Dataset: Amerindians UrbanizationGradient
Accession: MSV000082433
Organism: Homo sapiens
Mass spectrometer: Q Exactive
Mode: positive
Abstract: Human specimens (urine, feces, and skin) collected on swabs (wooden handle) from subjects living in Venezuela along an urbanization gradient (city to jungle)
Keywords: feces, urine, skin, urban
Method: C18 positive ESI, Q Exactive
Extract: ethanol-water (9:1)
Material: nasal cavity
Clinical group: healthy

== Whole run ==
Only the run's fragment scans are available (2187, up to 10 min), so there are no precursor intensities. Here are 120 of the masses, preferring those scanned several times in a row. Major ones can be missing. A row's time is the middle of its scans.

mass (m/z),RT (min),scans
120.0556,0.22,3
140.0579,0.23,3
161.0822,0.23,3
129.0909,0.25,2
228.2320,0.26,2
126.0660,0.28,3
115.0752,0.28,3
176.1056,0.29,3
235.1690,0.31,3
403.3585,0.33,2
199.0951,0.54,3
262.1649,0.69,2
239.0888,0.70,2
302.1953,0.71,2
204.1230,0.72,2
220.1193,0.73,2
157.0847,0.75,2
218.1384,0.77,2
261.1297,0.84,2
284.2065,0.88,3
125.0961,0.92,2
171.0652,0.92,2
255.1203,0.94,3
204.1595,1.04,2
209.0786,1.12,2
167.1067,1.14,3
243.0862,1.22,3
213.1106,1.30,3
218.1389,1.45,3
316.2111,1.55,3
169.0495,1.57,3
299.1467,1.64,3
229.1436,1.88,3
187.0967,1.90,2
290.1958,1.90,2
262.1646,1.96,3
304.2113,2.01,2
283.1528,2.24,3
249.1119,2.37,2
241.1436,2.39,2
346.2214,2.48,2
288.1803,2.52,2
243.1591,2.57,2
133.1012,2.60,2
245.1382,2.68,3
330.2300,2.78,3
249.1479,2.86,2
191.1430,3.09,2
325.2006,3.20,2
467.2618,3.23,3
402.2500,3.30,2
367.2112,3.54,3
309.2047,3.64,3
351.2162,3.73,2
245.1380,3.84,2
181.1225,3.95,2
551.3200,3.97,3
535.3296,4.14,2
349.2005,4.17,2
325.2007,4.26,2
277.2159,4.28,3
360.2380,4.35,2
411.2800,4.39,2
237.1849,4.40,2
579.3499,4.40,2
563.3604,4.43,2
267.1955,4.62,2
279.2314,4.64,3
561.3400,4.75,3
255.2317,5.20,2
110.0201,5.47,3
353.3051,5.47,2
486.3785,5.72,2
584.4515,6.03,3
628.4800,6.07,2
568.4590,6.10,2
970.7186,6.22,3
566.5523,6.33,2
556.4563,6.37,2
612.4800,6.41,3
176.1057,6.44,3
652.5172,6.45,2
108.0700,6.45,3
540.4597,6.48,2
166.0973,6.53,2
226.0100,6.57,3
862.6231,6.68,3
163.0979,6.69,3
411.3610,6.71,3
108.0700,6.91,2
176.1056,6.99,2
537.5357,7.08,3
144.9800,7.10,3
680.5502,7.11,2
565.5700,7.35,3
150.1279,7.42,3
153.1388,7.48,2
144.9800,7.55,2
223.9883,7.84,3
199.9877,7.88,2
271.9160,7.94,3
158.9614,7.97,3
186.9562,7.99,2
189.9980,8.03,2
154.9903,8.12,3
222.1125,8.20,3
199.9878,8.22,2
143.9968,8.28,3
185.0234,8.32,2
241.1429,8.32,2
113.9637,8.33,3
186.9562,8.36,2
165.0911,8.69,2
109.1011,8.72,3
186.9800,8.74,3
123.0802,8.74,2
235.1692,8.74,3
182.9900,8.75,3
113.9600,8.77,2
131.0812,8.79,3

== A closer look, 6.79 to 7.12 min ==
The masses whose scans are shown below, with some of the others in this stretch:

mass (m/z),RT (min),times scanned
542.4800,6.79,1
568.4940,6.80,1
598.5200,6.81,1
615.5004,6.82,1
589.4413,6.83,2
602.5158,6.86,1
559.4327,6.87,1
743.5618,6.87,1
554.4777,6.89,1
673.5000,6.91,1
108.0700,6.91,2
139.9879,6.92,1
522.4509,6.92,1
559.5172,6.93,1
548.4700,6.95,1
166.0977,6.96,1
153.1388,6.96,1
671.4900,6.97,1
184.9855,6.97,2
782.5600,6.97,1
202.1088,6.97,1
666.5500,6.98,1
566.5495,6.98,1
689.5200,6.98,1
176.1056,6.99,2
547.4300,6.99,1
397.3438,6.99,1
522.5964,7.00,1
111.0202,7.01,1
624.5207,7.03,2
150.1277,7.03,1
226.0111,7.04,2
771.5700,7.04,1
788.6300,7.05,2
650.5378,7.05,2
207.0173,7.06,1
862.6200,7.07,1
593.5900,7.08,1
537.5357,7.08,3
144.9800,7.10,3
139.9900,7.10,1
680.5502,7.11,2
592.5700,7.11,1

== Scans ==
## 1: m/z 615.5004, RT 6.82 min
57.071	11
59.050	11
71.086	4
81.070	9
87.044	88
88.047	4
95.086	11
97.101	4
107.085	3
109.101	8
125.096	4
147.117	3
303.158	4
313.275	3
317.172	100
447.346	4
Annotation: Small ions: 109.101 C8H13+, 95.086 C7H11+, 87.044 C4H7O2+, 81.070 C6H9+, 59.050 C3H7O+, 57.071 C4H9+.

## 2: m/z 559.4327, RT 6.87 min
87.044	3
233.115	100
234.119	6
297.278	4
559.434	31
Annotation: Ion formula probably C33H60NaO5+. This ion alone may not settle the call. (p = 0.56).
Fragment ions: 233.115 C12H18NaO3+; 297.278 C19H37O2+; 559.434 C33H60NaO5+ precursor

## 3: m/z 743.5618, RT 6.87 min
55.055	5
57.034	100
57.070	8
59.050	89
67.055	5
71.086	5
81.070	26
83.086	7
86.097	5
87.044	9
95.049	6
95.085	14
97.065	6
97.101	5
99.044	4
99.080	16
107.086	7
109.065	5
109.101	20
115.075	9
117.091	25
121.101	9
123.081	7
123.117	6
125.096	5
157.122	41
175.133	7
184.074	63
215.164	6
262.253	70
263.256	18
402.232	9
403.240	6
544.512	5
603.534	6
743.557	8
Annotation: Small ions: 123.117 C9H15+, 109.101 C8H13+, 107.086 C8H11+, 95.085 C7H11+, 87.044 C4H7O2+, 86.097 C5H12N+, 83.086 C6H11+, 81.070 C6H9+, 67.055 C5H7+, 59.050 C3H7O+, 57.070 C4H9+, 57.034 C3H5O+, 55.055 C4H7+.

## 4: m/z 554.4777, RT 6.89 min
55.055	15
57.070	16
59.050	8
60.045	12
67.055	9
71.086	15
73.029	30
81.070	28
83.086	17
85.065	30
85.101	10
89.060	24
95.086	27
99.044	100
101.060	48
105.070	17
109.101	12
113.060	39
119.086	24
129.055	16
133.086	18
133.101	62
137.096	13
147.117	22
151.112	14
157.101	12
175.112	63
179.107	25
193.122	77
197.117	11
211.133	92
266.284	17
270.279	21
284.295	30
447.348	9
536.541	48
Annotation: C33H64NO5+; most likely C33H63NO5 as [M+H]+. No structure assigned. (p = 0.89). Likely class: Carboxylic acids and derivatives. A better scan would help confirm this.
Fragment ions: 55.055 C4H7+; 57.070 C4H9+; 59.050 C3H7O+; 60.045 C2H6NO+; 67.055 C5H7+; 71.086 C5H11+; 73.029 C3H5O2+; 81.070 C6H9+; 83.086 C6H11+; 85.065 C5H9O+; 85.101 C6H13+; 95.086 C7H11+; 99.044 C5H7O2+; 101.060 C5H9O2+; 105.070 C8H9+; 109.101 C8H13+; 113.060 C6H9O2+; 119.086 C9H11+; 129.055 C6H9O3+; 137.096 C9H13O+; 147.117 C11H15+; 151.112 C10H15O+; 157.101 C12H13+; 175.112 C12H15O+; 179.107 C11H15O2+; 193.122 C12H17O2+; 197.117 C11H17O3+; 211.133 C12H19O3+; 266.284 C18H36N+; 270.279 C17H36NO+; 284.295 C18H38NO+
Chance of each structure for C33H63NO5 [M+H]+: Topostin B-553, CCCCCCCCCCCCCC(CC(=O)NCC(=O)O)OC(=O)CCCCCCCCCCCC(C)C 0.12; CC(C)CCCCCCCCCCCC(=O)OC(CCCCCCCCCCC(C)C)CC(=O)NCC(=O)O 0.10; other 0.78

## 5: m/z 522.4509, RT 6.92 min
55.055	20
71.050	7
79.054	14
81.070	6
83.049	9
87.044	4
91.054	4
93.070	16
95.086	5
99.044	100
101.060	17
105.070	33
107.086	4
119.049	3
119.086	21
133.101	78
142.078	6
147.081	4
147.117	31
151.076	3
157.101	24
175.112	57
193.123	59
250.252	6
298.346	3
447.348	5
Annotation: Formula candidates: C32H60NO4+, score 0.81. Assuming C32H60NO4+: fragments: 250.252 C17H32N+, 193.123 C12H17O2+, 175.112 C12H15O+, 157.101 C12H13+, 147.117 C11H15+, 119.086 C9H11+, 107.086 C8H11+, 105.070 C8H9+, 101.060 C5H9O2+, 99.044 C5H7O2+, 95.086 C7H11+, 93.070 C7H9+, 91.054 C7H7+, 87.044 C4H7O2+, 83.049 C5H7O+, 81.070 C6H9+, 79.054 C6H7+, 71.050 C4H7O+, 55.055 C4H7+.

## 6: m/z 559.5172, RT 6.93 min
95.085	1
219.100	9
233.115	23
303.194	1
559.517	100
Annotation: Composition C34H68N2NaO2+; not identified further. This ion alone may not settle the call.

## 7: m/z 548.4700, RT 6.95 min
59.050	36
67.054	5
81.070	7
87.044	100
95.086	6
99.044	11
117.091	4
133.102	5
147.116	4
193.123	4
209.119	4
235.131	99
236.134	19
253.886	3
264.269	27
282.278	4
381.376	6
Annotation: Ion formula probably C34H62NO4+. (p = 0.51).
Fragment ions: 59.050 C3H7O+; 67.054 C5H7+; 81.070 C6H9+; 87.044 C4H7O2+; 95.086 C7H11+; 99.044 C5H7O2+; 117.091 C6H13O2+; 147.116 C11H15+; 264.269 C18H34N+

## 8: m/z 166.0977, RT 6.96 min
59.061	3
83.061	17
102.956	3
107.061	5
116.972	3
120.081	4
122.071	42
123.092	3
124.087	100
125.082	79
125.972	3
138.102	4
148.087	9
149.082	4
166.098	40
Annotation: C8H12N3O+; most likely C8H11N3O as [M+H]+. No structure assigned. (p = 0.87).
Fragment ions: 83.061 C4H7N2+ loss of C4H5NO; 107.061 C6H7N2+ loss of C2H5NO; 122.071 C6H8N3+ loss of C2H4O; 124.087 C6H10N3+ loss of C2H2O; 148.087 C8H10N3+ loss of H2O; 166.098 C8H12N3O+ precursor
Chance of each structure for C8H11N3O [M+H]+: N-[(2-methylpyrimidin-4-yl)methyl]acetamide, CC(=O)NCc1ccnc(C)n1 0.05; CC(=O)Cc1cnc(C)nc1N (in silico) 0.05; Cc1ncc(CCC=O)c(N)n1 (in silico) 0.03; other 0.87

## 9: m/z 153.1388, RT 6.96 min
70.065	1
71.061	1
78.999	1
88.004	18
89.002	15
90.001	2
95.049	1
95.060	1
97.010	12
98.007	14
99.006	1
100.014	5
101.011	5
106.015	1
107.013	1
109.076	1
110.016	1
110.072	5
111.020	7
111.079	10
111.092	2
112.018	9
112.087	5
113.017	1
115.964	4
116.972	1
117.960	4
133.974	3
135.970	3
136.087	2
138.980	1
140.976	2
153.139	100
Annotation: Composition C9H17N2+; not identified further. This ion alone may not settle the call.

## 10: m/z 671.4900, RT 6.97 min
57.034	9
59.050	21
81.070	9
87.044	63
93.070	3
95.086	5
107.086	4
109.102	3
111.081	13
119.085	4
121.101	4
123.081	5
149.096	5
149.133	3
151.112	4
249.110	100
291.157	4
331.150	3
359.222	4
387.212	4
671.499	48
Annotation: C39H68NaO7+; most likely C39H68O7 as [M+Na]+. No structure assigned. This ion alone may not settle the call. (p = 0.72).
Fragment ions: 57.034 C3H5O+; 59.050 C3H7O+; 81.070 C6H9+; 87.044 C4H7O2+; 95.086 C7H11+; 111.081 C7H11O+; 249.110 C12H18NaO4+; 291.157 C15H24NaO4+

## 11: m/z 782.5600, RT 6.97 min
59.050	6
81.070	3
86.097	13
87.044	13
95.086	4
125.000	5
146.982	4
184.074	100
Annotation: Ion formula probably C42H80NNaO8P+. What was isolated is the M+2 isotope of that ion. (p = 0.54)

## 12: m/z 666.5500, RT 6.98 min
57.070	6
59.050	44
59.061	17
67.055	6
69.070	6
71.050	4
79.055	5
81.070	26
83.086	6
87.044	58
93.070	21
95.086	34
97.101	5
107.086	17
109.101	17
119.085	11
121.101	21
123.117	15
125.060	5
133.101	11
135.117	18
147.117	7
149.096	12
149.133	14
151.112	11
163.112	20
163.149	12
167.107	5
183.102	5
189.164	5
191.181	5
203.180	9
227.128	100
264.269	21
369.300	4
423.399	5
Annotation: Small ions: 163.149 C12H19+, 163.112 C11H15O+, 149.133 C11H17+, 147.117 C11H15+, 135.117 C10H15+, 123.117 C9H15+, 119.085 C9H11+, 109.101 C8H13+, 107.086 C8H11+, 95.086 C7H11+, 93.070 C7H9+, 87.044 C4H7O2+, 83.086 C6H11+, 81.070 C6H9+, 79.055 C6H7+, 69.070 C5H9+, 67.055 C5H7+, 59.061 C2H7N2+, 59.050 C3H7O+, 57.070 C4H9+. Formula candidates: C36H76NO9+, score 0.48.

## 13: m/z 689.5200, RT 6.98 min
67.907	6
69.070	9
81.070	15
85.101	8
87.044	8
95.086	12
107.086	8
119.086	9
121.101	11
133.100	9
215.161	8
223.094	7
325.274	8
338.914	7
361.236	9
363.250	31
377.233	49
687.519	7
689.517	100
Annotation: Small ions: 119.086 C9H11+, 107.086 C8H11+, 95.086 C7H11+, 87.044 C4H7O2+, 85.101 C6H13+, 81.070 C6H9+, 69.070 C5H9+.

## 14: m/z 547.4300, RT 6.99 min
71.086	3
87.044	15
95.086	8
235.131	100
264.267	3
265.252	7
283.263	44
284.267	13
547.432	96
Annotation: Small ions: 95.086 C7H11+, 87.044 C4H7O2+.

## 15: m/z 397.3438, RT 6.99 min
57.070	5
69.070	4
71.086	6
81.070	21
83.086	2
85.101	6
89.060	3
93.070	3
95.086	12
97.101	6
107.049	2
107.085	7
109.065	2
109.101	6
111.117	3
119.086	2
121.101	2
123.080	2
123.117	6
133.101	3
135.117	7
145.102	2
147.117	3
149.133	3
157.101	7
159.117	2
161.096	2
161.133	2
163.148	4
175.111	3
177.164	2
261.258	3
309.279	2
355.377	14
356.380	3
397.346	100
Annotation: C28H45O+; most likely C28H44O as [M+H]+. No structure assigned. (p = 0.75). Likely class: Steroids and steroid derivatives.
Fragment ions: 57.070 C4H9+; 69.070 C5H9+; 71.086 C5H11+; 81.070 C6H9+; 83.086 C6H11+; 85.101 C6H13+; 93.070 C7H9+; 95.086 C7H11+; 97.101 C7H13+; 107.049 C7H7O+; 107.085 C8H11+; 109.065 C7H9O+; 109.101 C8H13+; 111.117 C8H15+; 119.086 C9H11+; 123.117 C9H15+; 135.117 C10H15+; 145.102 C11H13+; 147.117 C11H15+; 149.133 C11H17+; 157.101 C12H13+; 159.117 C12H15+; 161.096 C11H13O+; 161.133 C12H17+; 163.148 C12H19+; 177.164 C13H21+; 261.258 C19H33+ loss of C9H12O; 397.346 C28H45O+ precursor
Chance of each structure for C28H44O [M+H]+: campesta-3,5-dien-7-one, CC(C)C(C)CCC(C)C1CCC2C3C(=O)C=C4C=CCCC4(C)C3CCC12C 0.10; other 0.90

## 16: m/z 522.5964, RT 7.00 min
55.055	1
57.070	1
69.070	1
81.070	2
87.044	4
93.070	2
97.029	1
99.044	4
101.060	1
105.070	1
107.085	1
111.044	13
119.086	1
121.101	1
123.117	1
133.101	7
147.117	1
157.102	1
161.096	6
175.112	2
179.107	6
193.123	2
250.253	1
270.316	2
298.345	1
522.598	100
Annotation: Ion formula probably C36H76N+. A better scan would help confirm this.

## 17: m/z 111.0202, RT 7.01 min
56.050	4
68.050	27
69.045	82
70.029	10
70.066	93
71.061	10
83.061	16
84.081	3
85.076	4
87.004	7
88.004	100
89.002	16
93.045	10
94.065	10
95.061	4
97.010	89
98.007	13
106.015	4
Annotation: No confident match or formula.

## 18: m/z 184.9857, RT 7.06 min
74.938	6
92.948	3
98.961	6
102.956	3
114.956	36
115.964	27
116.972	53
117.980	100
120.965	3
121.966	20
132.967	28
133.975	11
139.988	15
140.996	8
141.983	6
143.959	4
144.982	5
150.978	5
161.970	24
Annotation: Reads as inorganic or metal-containing ion. (p = 0.80)

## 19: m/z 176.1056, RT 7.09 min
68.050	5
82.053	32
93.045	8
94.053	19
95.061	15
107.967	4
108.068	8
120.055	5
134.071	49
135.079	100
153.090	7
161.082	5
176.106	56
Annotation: Ion formula probably C9H15NNaO+. This ion alone may not settle the call.

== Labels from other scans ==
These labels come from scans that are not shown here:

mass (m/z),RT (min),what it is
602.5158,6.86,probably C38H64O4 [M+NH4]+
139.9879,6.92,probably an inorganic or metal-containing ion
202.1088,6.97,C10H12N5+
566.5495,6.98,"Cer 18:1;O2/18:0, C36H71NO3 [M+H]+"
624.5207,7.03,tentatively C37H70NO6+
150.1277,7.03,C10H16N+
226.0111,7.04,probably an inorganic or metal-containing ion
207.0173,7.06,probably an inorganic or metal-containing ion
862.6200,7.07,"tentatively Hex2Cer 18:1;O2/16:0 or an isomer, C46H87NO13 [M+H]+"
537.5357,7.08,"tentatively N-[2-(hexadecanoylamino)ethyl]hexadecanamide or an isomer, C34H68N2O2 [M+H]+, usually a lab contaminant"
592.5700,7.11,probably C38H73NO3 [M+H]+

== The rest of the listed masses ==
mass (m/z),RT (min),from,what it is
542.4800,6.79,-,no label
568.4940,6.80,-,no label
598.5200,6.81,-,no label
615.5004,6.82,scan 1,no label
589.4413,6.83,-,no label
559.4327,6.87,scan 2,tentatively C33H60NaO5+
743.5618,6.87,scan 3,no label
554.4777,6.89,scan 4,probably C33H63NO5 [M+H]+
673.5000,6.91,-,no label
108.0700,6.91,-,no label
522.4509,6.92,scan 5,no label
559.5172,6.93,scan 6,probably C34H68N2NaO2+
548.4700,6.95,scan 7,tentatively C34H62NO4+
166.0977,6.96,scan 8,probably C8H11N3O [M+H]+
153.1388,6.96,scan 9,probably C9H17N2+
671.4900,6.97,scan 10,probably C39H68O7 [M+Na]+
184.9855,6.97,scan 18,probably an inorganic or metal-containing ion
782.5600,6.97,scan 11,perhaps an isotope peak of C42H80NNaO8P+
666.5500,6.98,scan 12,no label
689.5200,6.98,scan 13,no label
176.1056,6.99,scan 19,tentatively C9H15NNaO+
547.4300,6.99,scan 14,no label
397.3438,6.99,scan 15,probably C28H44O [M+H]+
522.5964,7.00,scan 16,tentatively C36H76N+
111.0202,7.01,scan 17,no label
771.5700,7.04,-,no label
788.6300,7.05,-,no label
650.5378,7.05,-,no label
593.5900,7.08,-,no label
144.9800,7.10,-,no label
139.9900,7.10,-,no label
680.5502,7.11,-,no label